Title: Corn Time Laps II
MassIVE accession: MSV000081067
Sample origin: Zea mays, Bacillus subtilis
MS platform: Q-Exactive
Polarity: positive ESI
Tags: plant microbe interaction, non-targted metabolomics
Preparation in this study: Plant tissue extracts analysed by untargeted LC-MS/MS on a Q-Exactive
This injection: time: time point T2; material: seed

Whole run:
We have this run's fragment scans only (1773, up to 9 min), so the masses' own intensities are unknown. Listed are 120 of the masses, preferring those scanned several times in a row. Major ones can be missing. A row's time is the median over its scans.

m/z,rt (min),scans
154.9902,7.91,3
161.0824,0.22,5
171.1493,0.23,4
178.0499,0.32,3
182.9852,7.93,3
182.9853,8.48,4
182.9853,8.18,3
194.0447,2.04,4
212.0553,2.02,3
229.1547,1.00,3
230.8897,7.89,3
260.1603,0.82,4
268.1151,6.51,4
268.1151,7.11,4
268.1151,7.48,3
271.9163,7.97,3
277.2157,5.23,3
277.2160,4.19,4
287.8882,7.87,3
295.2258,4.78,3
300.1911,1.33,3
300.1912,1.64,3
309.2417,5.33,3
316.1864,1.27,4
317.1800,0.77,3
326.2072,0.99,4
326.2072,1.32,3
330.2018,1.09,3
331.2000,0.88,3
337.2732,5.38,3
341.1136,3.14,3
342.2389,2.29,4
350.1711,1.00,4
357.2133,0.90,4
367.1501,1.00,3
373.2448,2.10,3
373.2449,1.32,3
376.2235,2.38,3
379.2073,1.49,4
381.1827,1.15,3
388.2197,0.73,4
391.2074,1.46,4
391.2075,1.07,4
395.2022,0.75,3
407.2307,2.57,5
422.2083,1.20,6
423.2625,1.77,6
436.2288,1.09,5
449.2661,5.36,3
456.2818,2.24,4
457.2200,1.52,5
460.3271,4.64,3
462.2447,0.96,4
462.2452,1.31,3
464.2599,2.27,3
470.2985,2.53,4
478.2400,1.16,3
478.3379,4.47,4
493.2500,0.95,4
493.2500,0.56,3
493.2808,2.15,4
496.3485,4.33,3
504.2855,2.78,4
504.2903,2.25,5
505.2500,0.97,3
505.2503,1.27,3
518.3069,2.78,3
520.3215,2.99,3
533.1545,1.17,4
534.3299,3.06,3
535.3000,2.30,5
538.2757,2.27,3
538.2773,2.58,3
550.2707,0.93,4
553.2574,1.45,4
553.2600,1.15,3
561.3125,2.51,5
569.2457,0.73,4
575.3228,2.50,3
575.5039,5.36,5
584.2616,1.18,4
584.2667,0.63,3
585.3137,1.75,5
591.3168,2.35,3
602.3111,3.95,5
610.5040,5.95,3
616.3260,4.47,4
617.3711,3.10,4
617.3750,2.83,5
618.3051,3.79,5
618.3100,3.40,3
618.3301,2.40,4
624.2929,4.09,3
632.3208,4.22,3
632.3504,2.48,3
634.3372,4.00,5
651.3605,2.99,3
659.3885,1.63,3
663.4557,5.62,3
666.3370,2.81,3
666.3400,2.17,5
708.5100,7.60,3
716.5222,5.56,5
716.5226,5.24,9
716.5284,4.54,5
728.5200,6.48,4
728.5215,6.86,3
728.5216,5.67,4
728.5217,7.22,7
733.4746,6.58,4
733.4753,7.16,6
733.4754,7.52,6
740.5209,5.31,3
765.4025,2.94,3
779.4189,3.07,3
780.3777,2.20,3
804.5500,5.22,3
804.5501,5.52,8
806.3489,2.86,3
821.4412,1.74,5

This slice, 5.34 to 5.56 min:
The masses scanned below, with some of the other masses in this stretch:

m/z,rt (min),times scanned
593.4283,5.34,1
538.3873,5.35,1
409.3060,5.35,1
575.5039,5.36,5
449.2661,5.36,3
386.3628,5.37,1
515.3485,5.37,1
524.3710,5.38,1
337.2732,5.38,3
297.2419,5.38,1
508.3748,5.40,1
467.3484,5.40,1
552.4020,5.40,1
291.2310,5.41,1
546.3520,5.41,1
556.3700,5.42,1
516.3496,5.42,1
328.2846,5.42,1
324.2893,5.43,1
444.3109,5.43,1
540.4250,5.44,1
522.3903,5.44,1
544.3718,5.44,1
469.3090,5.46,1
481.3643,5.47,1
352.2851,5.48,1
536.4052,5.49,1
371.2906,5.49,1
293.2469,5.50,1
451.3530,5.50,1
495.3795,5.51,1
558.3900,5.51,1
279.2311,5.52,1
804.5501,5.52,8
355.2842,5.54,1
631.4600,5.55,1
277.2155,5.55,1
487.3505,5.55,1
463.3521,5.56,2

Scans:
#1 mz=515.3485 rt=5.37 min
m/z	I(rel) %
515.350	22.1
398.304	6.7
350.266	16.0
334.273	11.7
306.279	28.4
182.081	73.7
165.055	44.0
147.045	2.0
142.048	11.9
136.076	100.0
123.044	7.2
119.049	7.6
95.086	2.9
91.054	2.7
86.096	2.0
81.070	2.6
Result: Assigned ions: 306.279 C20H36NO+, 182.081 C9H12NO3+, 165.055 C9H9O3+, 136.076 C8H10NO+. Ion C30H47N2O5+, likely [M+H]+ of C30H46N2O5; structure open. Confidence 0.94. Likely class: Carboxylic acids and derivatives.
Candidates for C30H46N2O5 [M+H]+, with the chance of each:
- CCCCCC=CCC=CCCCCCCCC(=O)NC(C)C(=O)NC(Cc1ccc(O)cc1)C(=O)O (in silico), p=12%
- CCCCCC=CCC=CCCCCCCCC(=O)NC(Cc1ccc(O)cc1)C(=O)NC(C)C(=O)O (in silico), p=3%
- not listed, p=85%

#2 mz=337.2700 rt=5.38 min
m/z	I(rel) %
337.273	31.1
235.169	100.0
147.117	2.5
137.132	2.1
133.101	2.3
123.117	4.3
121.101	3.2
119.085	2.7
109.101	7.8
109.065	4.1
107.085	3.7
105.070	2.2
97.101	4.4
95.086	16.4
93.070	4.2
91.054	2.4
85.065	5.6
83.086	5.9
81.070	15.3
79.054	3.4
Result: Low-mass fragments fit 109.101 C8H13+, 95.086 C7H11+, 83.086 C6H11+, 81.070 C6H9+.

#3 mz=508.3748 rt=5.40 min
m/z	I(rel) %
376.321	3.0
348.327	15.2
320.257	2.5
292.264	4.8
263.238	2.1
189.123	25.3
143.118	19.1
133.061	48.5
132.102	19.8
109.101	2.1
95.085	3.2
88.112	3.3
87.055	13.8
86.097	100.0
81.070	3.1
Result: Assigned ions: 133.061 C4H9N2O3+, 86.097 C5H12N+. Ion C28H50N3O5+, likely [M+H]+ of C28H49N3O5; structure open. Confidence 0.73. Likely class: Carboxylic acids and derivatives.

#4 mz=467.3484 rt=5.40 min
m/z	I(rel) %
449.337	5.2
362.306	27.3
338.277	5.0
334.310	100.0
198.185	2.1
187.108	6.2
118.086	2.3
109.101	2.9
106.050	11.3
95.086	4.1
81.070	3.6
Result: Fragments: 449.337 C26H45N2O4+, 362.306 C23H40NO2+, 334.310 C22H40NO+, 187.108 C8H15N2O3+, 106.050 C3H8NO3+, 95.086 C7H11+. Ion C26H47N2O5+, likely [M+H]+ of C26H46N2O5; structure open. Confidence 0.83. Likely class: Carboxylic acids and derivatives.
Candidates for C26H46N2O5 [M+H]+, with the chance of each:
- CCCCCC=CCC=CCCCCCCCC(=O)NC(C(=O)NC(CO)C(=O)O)C(C)C (in silico), p=13%
- CCCCCC=CCC=CCCCCCCCC(=O)NC(CO)C(=O)NC(C(=O)O)C(C)C (in silico), p=6%
- not listed, p=81%

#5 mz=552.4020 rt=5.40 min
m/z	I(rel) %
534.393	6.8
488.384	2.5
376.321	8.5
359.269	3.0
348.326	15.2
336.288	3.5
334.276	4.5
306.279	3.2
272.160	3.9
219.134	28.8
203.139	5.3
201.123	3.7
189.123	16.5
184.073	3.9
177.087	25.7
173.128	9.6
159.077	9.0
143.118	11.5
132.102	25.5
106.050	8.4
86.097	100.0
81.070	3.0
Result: Assigned ions: 219.134 C9H19N2O4+, 86.097 C5H12N+. Ion C30H54N3O6+, likely [M+H]+ of C30H53N3O6; structure open. Confidence 0.96.

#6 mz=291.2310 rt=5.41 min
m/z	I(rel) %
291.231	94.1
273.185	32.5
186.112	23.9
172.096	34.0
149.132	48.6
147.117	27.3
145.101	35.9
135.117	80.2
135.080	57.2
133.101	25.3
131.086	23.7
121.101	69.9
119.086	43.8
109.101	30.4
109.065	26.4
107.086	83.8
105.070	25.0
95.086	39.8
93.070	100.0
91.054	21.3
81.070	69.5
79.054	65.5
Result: Fragments: 135.117 C10H15+, 107.086 C8H11+, 93.070 C7H9+. Composition C19H31O2+; not identified further. Confidence 1.00. Likely class: Fatty Acyls.

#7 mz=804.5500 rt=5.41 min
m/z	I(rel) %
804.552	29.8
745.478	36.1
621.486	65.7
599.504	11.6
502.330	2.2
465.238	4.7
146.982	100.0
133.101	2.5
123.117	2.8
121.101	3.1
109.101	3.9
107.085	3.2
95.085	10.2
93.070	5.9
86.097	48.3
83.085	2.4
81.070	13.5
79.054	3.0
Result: Fragments: 745.478 C41H71NaO8P+, 146.982 C2H5NaO4P+, 86.097 C5H12N+, 81.070 C6H9+. Tentatively the lipid PC 36:4 (C44H80NO8P, [M+Na]+). Confidence 0.59.

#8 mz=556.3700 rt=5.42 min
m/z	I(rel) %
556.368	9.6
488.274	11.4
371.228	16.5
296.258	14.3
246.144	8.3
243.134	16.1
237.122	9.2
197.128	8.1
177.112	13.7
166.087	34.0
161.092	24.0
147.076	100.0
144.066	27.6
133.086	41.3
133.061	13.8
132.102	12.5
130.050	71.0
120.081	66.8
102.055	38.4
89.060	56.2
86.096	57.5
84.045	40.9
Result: Assigned ions: 147.076 C5H11N2O3+, 130.050 C5H8NO3+, 120.081 C8H10N+, 86.096 C5H12N+. Best ion formula, uncertain: C32H50N3O5+. Confidence 0.67.
Candidates for C32H49N3O5 [M+H]+, with the chance of each:
- CCCCCC=CCC=CCCCCCCCC(=O)NC(Cc1ccccc1)C(=O)NC(CCC(N)=O)C(=O)O (in silico), p=9%
- CCCCCC=CCC=CCCCCCCCC(=O)NC(CCC(N)=O)C(=O)NC(Cc1ccccc1)C(=O)O (in silico), p=5%
- not listed, p=86%

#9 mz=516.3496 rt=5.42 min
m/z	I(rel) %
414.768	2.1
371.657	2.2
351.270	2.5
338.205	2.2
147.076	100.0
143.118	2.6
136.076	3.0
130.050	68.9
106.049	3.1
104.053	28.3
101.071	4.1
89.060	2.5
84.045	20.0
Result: Best ion formula, uncertain: C30H47N2O5+. Confidence 0.88. Likely class: Carboxylic acids and derivatives. What was isolated is the M+1 isotope of that ion.

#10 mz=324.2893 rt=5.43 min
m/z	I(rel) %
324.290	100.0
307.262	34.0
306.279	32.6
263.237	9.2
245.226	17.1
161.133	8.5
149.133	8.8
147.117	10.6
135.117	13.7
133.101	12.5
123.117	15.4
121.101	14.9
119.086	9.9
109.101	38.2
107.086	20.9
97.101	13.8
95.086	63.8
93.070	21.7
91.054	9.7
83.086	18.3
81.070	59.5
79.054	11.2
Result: Fragment formulas: 307.262 C20H35O2+, 109.101 C8H13+, 95.086 C7H11+, 81.070 C6H9+. Ion C20H38NO2+, likely [M+H]+ of C20H37NO2; structure open. Confidence 0.97.

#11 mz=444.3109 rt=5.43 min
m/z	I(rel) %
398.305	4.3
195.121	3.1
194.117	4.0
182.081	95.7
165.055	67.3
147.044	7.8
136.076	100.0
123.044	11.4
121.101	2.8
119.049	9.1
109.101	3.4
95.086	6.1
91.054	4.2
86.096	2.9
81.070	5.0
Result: Assigned product ions: 182.081 C9H12NO3+, 165.055 C9H9O3+, 136.076 C8H10NO+. Tentatively the lipid FA 18:2 amide of tyrosine (C27H41NO4, [M+H]+). Confidence 0.60.

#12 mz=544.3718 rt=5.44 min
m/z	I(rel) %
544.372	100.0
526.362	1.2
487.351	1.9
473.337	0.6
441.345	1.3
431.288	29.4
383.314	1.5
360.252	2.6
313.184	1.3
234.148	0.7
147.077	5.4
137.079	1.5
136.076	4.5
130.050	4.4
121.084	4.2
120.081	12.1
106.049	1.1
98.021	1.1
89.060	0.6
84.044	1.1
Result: Assigned ions: 147.077 C5H11N2O3+, 120.081 C8H10N+. Ion C29H51N3NaO5+, likely [M+Na]+ of C29H51N3O5; structure open. Confidence 0.96.

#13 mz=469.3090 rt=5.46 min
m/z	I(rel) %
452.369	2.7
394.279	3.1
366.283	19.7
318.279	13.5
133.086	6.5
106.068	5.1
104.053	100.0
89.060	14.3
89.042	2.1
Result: Peaks explained: 366.283 C22H40NOS+, 318.279 C21H36NO+, 104.053 C4H10NS+. Ion C25H45N2O4S+, likely [M+H]+ of C25H44N2O4S; structure open. Confidence 0.99. Likely class: Carboxylic acids and derivatives.
Candidates for C25H44N2O4S [M+H]+, with the chance of each:
- CCCCCC=CCC=CCCCCCCCC(=O)NC(CCSC)C(=O)NCC(=O)O (in silico), p=16%
- not listed, p=84%

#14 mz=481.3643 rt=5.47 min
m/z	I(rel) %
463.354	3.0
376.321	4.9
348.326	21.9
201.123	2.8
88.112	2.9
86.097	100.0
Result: Ranked ion formulas (unconfirmed): C27H49N2O5+ 0.59. The first would be C27H48N2O5 as [M+H]+. If C27H49N2O5+: peaks explained: 376.321 C24H42NO2+, 348.326 C23H42NO+, 86.097 C5H12N+.

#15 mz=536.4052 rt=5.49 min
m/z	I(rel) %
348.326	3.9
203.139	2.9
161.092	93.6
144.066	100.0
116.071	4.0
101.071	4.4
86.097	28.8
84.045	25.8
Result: Fragments: 161.092 C6H13N2O3+, 144.066 C6H10NO3+, 101.071 C4H9N2O+, 86.097 C5H12N+, 84.045 C4H6NO+. Ion C30H54N3O5+, likely [M+H]+ of C30H53N3O5; structure open. Confidence 0.76. Likely class: Carboxylic acids and derivatives.

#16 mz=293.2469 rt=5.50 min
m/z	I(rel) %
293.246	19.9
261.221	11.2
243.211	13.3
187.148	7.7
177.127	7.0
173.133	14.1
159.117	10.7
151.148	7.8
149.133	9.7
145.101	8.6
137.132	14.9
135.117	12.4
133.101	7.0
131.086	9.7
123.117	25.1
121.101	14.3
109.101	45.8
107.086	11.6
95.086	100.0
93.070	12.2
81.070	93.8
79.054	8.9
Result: Tentatively the lipid FA 18:3 methyl ester (C19H32O2, [M+H]+). Confidence 0.54.

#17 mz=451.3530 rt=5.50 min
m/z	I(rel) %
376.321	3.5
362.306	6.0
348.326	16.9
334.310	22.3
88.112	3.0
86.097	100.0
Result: Assigned ions: 348.326 C23H42NO+, 334.310 C22H40NO+, 86.097 C5H12N+. Ion C26H47N2O4+, likely [M+H]+ of C26H46N2O4; structure open. Confidence 0.97. Likely class: Carboxylic acids and derivatives.

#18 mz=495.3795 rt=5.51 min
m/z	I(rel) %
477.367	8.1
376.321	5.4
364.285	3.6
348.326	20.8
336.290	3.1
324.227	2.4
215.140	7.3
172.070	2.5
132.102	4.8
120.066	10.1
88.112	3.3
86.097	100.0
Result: Assigned product ions: 477.367 C28H49N2O4+, 376.321 C24H42NO2+, 348.326 C23H42NO+, 215.140 C10H19N2O3+, 120.066 C4H10NO3+, 86.097 C5H12N+. Ion C28H51N2O5+, likely [M+H]+ of C28H50N2O5; structure open. Confidence 0.99. Likely class: Carboxylic acids and derivatives.
Candidates for C28H50N2O5 [M+H]+, with the chance of each:
- CCCCCC=CCC=CCCCCCCCC(=O)NC(C(=O)NC(C(=O)O)C(C)O)C(C)CC (in silico), p=14%
- CCCCCC=CCC=CCCCCCCCC(=O)NC(CC(C)C)C(=O)NC(C(=O)O)C(C)O (in silico), p=7%
- not listed, p=79%

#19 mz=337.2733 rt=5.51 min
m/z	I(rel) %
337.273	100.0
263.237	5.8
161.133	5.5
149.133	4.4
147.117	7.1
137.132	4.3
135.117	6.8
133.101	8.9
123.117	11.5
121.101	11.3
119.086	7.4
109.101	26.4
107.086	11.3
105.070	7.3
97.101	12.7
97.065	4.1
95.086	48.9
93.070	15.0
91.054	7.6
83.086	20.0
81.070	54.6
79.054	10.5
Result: Peaks explained: 109.101 C8H13+, 95.086 C7H11+, 83.086 C6H11+, 81.070 C6H9+. Composition C21H37O3+; not identified further. Confidence 1.00.

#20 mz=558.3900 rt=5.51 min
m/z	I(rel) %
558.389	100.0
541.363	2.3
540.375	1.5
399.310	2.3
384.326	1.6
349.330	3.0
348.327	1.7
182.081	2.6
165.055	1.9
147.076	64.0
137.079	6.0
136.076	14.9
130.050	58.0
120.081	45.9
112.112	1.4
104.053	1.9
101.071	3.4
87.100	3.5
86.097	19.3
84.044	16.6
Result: Comes out with scan 15, and the two masses fit one molecule, C30H53N3O5, as [M+H]+ there and [M+Na]+ here. From this scan alone: Fragments: 147.076 C5H11N2O3+, 136.076 C8H10NO+, 130.050 C5H8NO3+, 120.081 C8H10N+, 86.097 C5H12N+, 84.044 C4H6NO+. Ion C32H52N3O5+, likely [M+H]+ of C32H51N3O5; structure open. Confidence 0.76. Likely class: Carboxylic acids and derivatives.
Candidates for C32H51N3O5 [M+H]+, with the chance of each:
- CCCCCCCCC=CCCCCCCCC(=O)NC(Cc1ccccc1)C(=O)NC(CCC(N)=O)C(=O)O (in silico), p=9%
- CCCCCCCCC=CCCCCCCCC(=O)NC(CCC(N)=O)C(=O)NC(Cc1ccccc1)C(=O)O (in silico), p=6%
- not listed, p=85%

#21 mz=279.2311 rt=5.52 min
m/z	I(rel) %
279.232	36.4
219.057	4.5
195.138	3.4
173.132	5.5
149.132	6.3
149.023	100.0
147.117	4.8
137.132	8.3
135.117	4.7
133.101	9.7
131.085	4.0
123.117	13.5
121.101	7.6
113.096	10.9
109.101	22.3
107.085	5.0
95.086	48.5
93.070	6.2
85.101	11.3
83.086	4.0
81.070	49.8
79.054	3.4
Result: Assigned product ions: 95.086 C7H11+, 81.070 C6H9+. Composition C18H31O2+; not identified further. Confidence 1.00. Likely class: Fatty Acyls.

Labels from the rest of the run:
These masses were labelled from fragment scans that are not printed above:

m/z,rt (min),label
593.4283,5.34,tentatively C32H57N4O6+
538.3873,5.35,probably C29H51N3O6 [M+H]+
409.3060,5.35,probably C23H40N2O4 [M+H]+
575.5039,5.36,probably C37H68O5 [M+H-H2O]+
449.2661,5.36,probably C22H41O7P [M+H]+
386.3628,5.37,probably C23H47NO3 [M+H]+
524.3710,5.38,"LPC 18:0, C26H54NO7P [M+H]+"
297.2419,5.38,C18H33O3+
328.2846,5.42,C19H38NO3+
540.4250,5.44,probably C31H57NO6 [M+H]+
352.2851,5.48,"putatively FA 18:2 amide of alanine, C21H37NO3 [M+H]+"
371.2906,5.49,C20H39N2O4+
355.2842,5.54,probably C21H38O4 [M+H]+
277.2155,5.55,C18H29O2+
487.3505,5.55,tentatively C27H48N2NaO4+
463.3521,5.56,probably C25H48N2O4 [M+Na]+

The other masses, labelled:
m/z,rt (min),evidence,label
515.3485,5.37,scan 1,probably C30H46N2O5 [M+H]+
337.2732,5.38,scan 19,C21H37O3+
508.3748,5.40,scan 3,probably C28H49N3O5 [M+H]+
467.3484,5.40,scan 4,probably C26H46N2O5 [M+H]+
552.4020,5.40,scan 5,probably C30H53N3O6 [M+H]+
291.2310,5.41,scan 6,C19H31O2+
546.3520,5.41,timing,probably [M+Na]+ of the molecule that gives 524.3710 (LPC 18:0)
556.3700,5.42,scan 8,tentatively C32H50N3O5+
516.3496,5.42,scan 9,perhaps an isotope peak of C30H47N2O5+
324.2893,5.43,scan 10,probably C20H37NO2 [M+H]+
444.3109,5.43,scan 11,"tentatively FA 18:2 amide of tyrosine, C27H41NO4 [M+H]+"
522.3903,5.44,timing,probably [M+H]+ of the molecule that gives 544.3718 (C29H51N3O5)
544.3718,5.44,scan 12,probably C29H51N3O5 [M+Na]+
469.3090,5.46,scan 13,probably C25H44N2O4S [M+H]+
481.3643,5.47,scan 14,unlabelled
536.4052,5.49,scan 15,probably C30H53N3O5 [M+H]+
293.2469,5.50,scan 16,"tentatively FA 18:3 methyl ester, C19H32O2 [M+H]+"
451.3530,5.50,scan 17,probably C26H46N2O4 [M+H]+
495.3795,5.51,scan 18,probably C28H50N2O5 [M+H]+
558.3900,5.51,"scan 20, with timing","probably C32H51N3O5 [M+H]+, though it may just be [M+Na]+ of the molecule that gives 536.4052 (C30H53N3O5)"
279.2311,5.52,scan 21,C18H31O2+
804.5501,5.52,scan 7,"tentatively PC 36:4, C44H80NO8P [M+Na]+"
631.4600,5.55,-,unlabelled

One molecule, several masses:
- At 5.38 min, 2 masses probably come from one molecule, LPC 18:0 (C26H54NO7P): 524.3710 [M+H]+ and 546.3520 [M+Na]+.
- At 5.44 min, 2 masses probably come from one molecule, C29H51N3O5: 544.3718 [M+Na]+ and 522.3903 [M+H]+.